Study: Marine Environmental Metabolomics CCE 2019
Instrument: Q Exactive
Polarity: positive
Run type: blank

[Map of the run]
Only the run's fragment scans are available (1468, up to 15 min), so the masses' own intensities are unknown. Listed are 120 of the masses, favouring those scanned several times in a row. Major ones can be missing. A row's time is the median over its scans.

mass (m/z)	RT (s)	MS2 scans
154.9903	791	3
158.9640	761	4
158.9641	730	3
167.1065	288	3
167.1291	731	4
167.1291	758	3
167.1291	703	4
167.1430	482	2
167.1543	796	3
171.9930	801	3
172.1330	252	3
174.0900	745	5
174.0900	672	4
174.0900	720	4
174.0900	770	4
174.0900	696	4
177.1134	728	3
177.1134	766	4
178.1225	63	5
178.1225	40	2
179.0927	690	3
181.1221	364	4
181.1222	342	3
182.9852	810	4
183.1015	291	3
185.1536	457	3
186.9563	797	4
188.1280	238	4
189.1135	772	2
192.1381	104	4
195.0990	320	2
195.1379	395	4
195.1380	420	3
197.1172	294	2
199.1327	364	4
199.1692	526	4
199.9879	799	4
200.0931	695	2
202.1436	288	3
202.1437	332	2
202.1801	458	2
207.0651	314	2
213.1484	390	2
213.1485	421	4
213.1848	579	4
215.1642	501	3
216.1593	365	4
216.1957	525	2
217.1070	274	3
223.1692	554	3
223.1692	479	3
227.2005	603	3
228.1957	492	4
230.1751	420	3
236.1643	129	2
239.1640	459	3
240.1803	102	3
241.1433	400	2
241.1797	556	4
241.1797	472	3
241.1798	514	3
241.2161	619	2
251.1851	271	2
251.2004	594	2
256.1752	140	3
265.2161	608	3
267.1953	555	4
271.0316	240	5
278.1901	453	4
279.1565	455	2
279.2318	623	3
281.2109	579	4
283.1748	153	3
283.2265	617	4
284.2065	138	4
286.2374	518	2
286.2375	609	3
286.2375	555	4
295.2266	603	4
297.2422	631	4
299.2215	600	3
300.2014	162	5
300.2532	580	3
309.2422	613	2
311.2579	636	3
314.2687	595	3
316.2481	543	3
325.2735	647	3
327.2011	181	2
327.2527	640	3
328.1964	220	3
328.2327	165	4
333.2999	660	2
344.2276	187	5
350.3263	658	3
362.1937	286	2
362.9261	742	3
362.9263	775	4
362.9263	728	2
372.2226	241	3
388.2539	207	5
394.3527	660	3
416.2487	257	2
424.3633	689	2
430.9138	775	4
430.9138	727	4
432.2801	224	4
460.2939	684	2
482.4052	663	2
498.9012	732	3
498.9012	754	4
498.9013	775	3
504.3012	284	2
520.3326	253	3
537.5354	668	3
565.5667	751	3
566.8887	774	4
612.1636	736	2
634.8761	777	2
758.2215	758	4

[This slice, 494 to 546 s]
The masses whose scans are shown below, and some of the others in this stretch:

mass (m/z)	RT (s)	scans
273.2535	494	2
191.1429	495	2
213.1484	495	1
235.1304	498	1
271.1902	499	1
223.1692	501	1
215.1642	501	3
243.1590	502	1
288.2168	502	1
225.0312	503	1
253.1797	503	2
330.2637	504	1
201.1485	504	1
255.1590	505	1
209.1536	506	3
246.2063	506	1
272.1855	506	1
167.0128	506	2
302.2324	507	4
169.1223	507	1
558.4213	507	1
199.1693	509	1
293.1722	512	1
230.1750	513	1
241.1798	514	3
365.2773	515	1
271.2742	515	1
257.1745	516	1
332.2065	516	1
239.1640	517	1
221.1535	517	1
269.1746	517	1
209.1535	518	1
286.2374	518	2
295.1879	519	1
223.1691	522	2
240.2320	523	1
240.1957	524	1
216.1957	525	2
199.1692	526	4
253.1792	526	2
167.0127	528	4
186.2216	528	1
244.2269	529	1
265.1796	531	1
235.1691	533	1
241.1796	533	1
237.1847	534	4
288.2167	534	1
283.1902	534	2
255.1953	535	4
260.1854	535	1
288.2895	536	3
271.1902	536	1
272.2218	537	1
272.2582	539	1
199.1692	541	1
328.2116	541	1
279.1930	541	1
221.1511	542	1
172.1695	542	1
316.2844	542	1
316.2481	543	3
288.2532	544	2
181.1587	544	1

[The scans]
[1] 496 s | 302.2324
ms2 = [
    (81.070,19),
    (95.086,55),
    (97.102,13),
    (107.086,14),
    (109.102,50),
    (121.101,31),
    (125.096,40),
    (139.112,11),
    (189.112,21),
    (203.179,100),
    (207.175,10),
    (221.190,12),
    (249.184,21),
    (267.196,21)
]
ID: C16H32NO4+; most likely C16H28O4 as [M+NH4]+. No structure assigned. (p = 0.94)

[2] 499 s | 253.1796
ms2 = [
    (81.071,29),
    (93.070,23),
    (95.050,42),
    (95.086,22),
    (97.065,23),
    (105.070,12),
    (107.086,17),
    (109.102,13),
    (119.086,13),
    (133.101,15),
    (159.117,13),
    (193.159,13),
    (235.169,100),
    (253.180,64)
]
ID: Ion formula C15H25O3+; adduct and structure open. (p = 1.00)

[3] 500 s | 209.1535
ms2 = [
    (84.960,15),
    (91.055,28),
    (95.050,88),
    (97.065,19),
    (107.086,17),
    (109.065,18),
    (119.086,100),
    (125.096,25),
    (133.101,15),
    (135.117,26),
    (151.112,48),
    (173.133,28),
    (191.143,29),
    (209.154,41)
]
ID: Ion formula C13H21O2+; adduct and structure open. (p = 1.00)

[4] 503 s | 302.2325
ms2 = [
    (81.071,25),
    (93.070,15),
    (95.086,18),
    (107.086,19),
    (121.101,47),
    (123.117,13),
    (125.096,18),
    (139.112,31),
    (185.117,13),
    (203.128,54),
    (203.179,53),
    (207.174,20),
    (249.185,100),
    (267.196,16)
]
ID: C16H32NO4+; most likely C16H28O4 as [M+NH4]+. No structure assigned. (p = 0.98)

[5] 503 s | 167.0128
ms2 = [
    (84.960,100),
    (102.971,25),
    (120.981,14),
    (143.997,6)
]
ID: Reads as inorganic or metal-containing ion. (p = 0.80)

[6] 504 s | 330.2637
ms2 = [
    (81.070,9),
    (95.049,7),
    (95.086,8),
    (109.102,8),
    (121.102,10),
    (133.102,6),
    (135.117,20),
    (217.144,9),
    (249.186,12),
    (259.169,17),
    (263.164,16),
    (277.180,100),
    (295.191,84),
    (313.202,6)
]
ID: Best ion formula, uncertain: C18H36NO4+. This ion alone may not settle the call. Some main peaks are unassigned, so the spectrum may be mixed.

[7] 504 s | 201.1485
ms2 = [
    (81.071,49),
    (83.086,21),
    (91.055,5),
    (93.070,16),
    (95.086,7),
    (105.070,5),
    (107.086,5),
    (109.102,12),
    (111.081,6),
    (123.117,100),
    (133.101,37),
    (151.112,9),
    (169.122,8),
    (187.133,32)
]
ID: C11H21O3+; most likely C11H20O3 as [M+H]+. No structure assigned. (p = 0.99). Class: Fatty Acyls.
Chance of each structure for C11H20O3 [M+H]+:
- Methyl 9-oxodecanoate, COC(=O)CCCCCCCC(C)=O (43%)
- methyl (2S,4S,6R)-2,4,6-trimethyl-7-oxoheptanoate, COC(=O)C(C)CC(C)CC(C)C=O (5%)
- not listed (52%)

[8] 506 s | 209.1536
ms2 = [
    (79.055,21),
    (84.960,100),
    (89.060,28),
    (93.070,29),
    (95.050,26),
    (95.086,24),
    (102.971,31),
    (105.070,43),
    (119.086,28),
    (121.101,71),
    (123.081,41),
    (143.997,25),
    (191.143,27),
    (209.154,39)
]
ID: Neutral losses: H2O to 191.143. C13H21O2+; most likely C13H20O2 as [M+H]+. No structure assigned. (p = 0.94).
Chance of each structure for C13H20O2 [M+H]+:
- CC(=O)C=CC12OC1(C)CCCC2(C)C (14%)
- not listed (86%)

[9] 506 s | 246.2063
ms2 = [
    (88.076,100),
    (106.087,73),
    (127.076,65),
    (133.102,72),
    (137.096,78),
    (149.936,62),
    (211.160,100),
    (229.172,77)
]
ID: Best ion formula, uncertain: C13H28NO3+.

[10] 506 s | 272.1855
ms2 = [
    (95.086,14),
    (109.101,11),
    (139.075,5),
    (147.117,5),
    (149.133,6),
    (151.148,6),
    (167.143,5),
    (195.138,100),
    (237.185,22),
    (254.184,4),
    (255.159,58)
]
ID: C14H26NO4+; most likely C14H22O4 as [M+NH4]+. No structure assigned. (p = 0.94).
Chance of each structure for C14H22O4 [M+NH4]+:
- CCC1(C(C)C)OC(=O)C(=C(C)OC(C)=O)C1C (16%)
- CC(C)(C)CC(C)(C)C1=CC(=O)OC1CC(=O)O (6%)
- CCC1(CC)OC(=O)C(=C(C)OC(C)=O)C1(C)C (5%)
- not listed (73%)

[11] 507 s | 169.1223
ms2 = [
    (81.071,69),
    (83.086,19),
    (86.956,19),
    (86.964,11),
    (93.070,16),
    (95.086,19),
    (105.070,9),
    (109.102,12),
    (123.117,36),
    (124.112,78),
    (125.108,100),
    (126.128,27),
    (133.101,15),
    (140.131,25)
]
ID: Neutral losses: 2 H2O to 133.101, CH2O2 to 123.117, C2H4O2 to 109.102. C10H17O2+; most likely C10H16O2 as [M+H]+. No structure assigned. Some main peaks are unassigned, so the spectrum may be mixed.

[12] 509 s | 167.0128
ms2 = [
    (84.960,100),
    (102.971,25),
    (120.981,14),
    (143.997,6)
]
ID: Reads as inorganic or metal-containing ion. (p = 0.80)

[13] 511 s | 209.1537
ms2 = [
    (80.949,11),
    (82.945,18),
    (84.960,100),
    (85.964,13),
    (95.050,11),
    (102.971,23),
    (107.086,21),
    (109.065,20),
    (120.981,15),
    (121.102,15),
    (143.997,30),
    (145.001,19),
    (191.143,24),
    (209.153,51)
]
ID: Neutral losses: H2O to 191.143. Ion formula C13H21O2+; adduct and structure open. A better scan would help confirm this. Some main peaks are unassigned, so the spectrum may be mixed.

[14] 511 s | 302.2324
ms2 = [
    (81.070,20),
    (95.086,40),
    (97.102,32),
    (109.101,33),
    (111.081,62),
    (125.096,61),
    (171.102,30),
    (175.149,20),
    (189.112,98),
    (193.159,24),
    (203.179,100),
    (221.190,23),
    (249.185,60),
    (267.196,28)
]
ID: C16H32NO4+; most likely C16H28O4 as [M+NH4]+. No structure assigned. (p = 0.92)

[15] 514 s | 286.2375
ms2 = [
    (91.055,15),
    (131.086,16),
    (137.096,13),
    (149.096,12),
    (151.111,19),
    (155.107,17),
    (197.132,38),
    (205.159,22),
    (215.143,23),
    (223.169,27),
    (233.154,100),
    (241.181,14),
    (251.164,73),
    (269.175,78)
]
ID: Neutral losses: C2H7N to 241.181. Ion formula C16H32NO3+; adduct and structure open. A better scan would help confirm this. Some main peaks are unassigned, so the spectrum may be mixed.

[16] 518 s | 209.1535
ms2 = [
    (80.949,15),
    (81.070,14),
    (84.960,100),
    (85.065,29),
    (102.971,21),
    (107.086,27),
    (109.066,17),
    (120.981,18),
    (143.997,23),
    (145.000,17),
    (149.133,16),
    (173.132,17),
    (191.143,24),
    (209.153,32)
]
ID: Neutral losses: H2O to 191.143, 2 H2O to 173.132, C2H4O2 to 149.133. Ion formula C13H21O2+; adduct and structure open.

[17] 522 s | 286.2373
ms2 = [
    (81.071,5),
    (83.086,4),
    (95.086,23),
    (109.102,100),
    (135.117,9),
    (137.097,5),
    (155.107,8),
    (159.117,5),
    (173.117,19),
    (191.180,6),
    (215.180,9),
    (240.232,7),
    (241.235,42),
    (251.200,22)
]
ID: Ion formula C16H32NO3+; adduct and structure open. (p = 0.98)

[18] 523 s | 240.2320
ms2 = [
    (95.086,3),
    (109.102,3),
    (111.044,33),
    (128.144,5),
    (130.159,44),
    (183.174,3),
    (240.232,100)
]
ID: Ion formula C15H30NO+; adduct and structure open. (p = 0.97)

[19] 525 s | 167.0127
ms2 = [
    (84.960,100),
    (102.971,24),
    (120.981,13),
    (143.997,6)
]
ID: Reads as inorganic or metal-containing ion. (p = 0.80)

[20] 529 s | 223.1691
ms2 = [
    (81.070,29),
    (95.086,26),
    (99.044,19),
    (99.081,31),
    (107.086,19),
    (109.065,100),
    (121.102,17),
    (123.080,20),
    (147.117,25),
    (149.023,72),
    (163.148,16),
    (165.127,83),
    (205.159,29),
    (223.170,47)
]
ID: Ion formula C14H23O2+; adduct and structure open. (p = 0.99)

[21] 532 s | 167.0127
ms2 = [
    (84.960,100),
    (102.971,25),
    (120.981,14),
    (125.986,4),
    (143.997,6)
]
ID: Reads as inorganic or metal-containing ion. (p = 0.80)

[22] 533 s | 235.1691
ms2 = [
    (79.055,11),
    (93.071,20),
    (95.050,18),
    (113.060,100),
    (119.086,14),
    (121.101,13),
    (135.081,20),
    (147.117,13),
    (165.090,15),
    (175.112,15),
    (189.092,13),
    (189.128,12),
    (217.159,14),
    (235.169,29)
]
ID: Ion formula C15H23O2+; adduct and structure open. (p = 1.00)

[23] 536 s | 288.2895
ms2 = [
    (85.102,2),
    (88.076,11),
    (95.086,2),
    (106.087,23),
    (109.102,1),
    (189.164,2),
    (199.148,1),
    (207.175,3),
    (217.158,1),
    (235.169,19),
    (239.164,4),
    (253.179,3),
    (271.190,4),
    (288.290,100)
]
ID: Ion formula C17H38NO2+; adduct and structure open. (p = 0.99)

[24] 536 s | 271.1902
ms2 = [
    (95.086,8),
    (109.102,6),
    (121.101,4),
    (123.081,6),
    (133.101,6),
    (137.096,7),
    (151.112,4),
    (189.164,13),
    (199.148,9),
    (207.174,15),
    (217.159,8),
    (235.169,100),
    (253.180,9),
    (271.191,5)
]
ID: Ion formula C15H27O4+; adduct and structure open. (p = 1.00) Class: Fatty Acyls.

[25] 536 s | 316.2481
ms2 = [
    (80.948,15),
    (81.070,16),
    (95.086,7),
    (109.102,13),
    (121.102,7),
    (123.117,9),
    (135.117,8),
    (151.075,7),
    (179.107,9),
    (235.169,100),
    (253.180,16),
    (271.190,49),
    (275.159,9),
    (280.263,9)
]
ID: Neutral losses: C2H7N to 271.190. C17H34NO4+; most likely C17H30O4 as [M+NH4]+. No structure assigned. (p = 0.79)

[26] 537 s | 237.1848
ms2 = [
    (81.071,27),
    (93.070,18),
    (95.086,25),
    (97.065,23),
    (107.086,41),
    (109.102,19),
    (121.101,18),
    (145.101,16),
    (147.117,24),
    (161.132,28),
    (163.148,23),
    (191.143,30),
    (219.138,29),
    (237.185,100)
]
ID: Neutral losses: C2H6O to 191.143. C15H25O2+; most likely C15H24O2 as [M+H]+. No structure assigned. (p = 0.74)

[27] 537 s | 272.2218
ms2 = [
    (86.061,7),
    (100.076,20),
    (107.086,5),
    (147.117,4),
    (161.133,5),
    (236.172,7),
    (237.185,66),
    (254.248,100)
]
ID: Neutral losses: H2O + NH3 to 237.185. Best ion formula, uncertain: C15H30NO3+.

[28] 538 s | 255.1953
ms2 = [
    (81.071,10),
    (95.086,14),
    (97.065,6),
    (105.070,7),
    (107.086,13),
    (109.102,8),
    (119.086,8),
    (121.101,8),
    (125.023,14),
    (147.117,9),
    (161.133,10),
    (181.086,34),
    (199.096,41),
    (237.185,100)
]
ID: Neutral losses: H2O to 237.185. C15H27O3+; most likely C15H26O3 as [M+H]+. No structure assigned. (p = 0.75)

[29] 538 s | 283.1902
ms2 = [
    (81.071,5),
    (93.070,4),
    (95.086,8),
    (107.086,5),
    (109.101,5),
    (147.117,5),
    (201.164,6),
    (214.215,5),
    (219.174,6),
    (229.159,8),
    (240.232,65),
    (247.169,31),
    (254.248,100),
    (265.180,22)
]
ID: Neutral losses: H2O to 265.180, 2 H2O to 247.169. Best ion formula, uncertain: C16H27O4+. Some main peaks are unassigned, so the spectrum may be mixed.

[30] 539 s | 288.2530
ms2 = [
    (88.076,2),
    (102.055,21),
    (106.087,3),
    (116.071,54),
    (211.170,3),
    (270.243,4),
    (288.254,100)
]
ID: Tentatively 2-(dodecylamino)-3-hydroxybutanoic acid, CCCCCCCCCCCCNC(C(=O)O)C(C)O or a related isomer (C16H33NO3, [M+H]+). (p = 0.58)

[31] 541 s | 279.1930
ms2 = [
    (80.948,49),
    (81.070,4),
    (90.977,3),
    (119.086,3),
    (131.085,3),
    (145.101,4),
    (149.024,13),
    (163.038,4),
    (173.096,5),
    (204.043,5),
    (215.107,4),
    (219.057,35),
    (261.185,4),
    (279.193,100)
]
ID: By mass alone: 81.070 C6H9+.

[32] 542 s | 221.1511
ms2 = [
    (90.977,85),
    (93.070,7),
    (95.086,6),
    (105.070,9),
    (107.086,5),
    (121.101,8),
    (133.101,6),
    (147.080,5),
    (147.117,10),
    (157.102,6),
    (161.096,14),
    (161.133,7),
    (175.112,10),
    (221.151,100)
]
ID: Best ion formula, uncertain: C12H22NaO2+. A better scan would help confirm this.

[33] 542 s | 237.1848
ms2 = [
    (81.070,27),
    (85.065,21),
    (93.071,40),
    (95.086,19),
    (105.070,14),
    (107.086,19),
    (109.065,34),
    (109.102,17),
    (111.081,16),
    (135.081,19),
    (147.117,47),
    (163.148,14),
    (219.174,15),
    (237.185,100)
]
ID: Appears at about the same time as scan 28, and together they fit one molecule, C15H26O3, as [M+H]+ there and [M+H-H2O]+ here. The ion is then C15H25O2+.

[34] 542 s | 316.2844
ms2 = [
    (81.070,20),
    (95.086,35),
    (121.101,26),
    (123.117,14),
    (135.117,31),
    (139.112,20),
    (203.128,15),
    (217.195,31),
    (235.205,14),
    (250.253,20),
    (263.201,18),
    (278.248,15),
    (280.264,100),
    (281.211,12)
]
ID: C18H38NO3+; most likely C18H37NO3 as [M+H]+. No structure assigned. (p = 0.78)

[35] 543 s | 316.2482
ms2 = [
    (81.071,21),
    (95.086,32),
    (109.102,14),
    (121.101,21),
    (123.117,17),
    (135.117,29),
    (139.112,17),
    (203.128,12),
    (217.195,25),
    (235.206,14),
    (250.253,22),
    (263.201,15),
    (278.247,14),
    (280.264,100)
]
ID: C17H34NO4+; most likely C17H30O4 as [M+NH4]+. No structure assigned. A better scan would help confirm this. (p = 0.86)

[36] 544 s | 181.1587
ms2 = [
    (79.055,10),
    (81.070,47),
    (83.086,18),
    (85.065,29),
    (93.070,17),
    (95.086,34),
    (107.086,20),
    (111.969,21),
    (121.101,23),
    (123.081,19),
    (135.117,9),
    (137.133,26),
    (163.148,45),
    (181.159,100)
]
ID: Ion formula C12H21O+; adduct and structure open. (p = 1.00)

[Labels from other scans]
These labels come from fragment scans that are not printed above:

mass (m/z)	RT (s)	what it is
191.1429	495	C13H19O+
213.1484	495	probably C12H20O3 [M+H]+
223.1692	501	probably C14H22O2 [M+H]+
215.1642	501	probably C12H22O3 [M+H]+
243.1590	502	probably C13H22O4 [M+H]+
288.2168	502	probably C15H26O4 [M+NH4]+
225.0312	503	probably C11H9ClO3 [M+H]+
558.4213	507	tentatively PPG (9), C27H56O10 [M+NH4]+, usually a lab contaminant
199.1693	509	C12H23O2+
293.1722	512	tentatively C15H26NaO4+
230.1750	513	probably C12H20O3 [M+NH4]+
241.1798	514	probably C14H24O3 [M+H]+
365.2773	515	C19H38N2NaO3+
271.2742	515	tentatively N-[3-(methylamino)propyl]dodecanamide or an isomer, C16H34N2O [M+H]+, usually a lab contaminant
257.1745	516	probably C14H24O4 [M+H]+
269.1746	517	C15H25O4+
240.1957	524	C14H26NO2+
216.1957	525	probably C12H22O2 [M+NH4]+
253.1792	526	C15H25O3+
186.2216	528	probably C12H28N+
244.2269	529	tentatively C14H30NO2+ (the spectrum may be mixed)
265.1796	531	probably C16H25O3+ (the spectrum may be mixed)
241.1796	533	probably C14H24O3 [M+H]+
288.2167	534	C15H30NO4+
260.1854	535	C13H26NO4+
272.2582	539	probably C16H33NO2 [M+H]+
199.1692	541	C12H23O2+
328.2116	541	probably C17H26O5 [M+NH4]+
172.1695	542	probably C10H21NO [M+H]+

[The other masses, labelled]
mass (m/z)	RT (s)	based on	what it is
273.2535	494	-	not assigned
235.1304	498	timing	probably [M+Na]+ of the molecule that gives 213.1484 (C12H20O3)
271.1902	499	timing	probably [M+H]+ of the molecule that gives 288.2168 (C15H26O4)
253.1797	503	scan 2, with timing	probably [M+H-H2O]+ of the molecule that gives 288.2168 (C15H26O4)
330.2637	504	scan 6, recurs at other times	tentatively C18H36NO4+ (the spectrum may be mixed) (perhaps background, or a peak's tail)
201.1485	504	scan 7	probably C11H20O3 [M+H]+
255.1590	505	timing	probably [M+H]+ of the molecule that gives 272.1855 (C14H22O4)
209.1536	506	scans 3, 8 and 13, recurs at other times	probably C13H20O2 [M+H]+ (perhaps background, or a peak's tail)
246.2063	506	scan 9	tentatively C13H28NO3+
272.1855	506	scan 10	probably C14H22O4 [M+NH4]+
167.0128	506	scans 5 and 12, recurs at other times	probably an inorganic or metal-containing ion (perhaps background, or a peak's tail)
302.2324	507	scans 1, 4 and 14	probably C16H28O4 [M+NH4]+
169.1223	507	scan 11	probably C10H16O2 [M+H]+ (the spectrum may be mixed)
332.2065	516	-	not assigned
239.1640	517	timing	probably [M+H-H2O]+ of the molecule that gives 257.1745 (C14H24O4)
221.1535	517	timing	probably [M+H-2H2O]+ of the molecule that gives 257.1745 (C14H24O4)
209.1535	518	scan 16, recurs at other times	probably C13H21O2+ (perhaps background, or a peak's tail)
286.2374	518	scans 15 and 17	probably C16H32NO3+ (the spectrum may be mixed)
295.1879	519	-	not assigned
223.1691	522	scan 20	C14H23O2+
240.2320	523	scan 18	C15H30NO+
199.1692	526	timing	probably [M+H]+ of the molecule that gives 216.1957 (C12H22O2)
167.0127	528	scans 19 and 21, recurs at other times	probably an inorganic or metal-containing ion (perhaps background, or a peak's tail)
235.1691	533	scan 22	C15H23O2+
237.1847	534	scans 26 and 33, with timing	probably [M+H-H2O]+ of the molecule that gives 255.1953 (C15H26O3)
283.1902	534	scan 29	tentatively C16H27O4+ (the spectrum may be mixed)
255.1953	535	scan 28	probably C15H26O3 [M+H]+
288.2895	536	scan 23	C17H38NO2+
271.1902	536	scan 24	C15H27O4+
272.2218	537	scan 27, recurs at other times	tentatively C15H30NO3+ (perhaps background, or a peak's tail)
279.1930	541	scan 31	not assigned
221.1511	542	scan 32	tentatively C12H22NaO2+
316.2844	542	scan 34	probably C18H37NO3 [M+H]+
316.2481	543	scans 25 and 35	probably C17H30O4 [M+NH4]+
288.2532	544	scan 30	tentatively 2-(dodecylamino)-3-hydroxybutanoic acid or an isomer, C16H33NO3 [M+H]+
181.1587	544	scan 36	C12H21O+

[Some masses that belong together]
- At 495 s, 2 masses probably come from one molecule, C12H20O3: 213.1484 [M+H]+ and 235.1304 [M+Na]+.
- At 502 s, 3 masses probably come from one molecule, C15H26O4: 288.2168 [M+NH4]+, 271.1902 [M+H]+ and 253.1797 [M+H-H2O]+.
- At 506 s, 2 masses probably come from one molecule, C14H22O4: 272.1855 [M+NH4]+ and 255.1590 [M+H]+.
- At 516 s, 3 masses probably come from one molecule, C14H24O4: 257.1745 [M+H]+, 239.1640 [M+H-H2O]+ and 221.1535 [M+H-2H2O]+.
- At 525 s, 2 masses probably come from one molecule, C12H22O2: 216.1957 [M+NH4]+ and 199.1692 [M+H]+.
- At 535 s, 2 masses probably come from one molecule, C15H26O3: 255.1953 [M+H]+ and 237.1847 [M+H-H2O]+.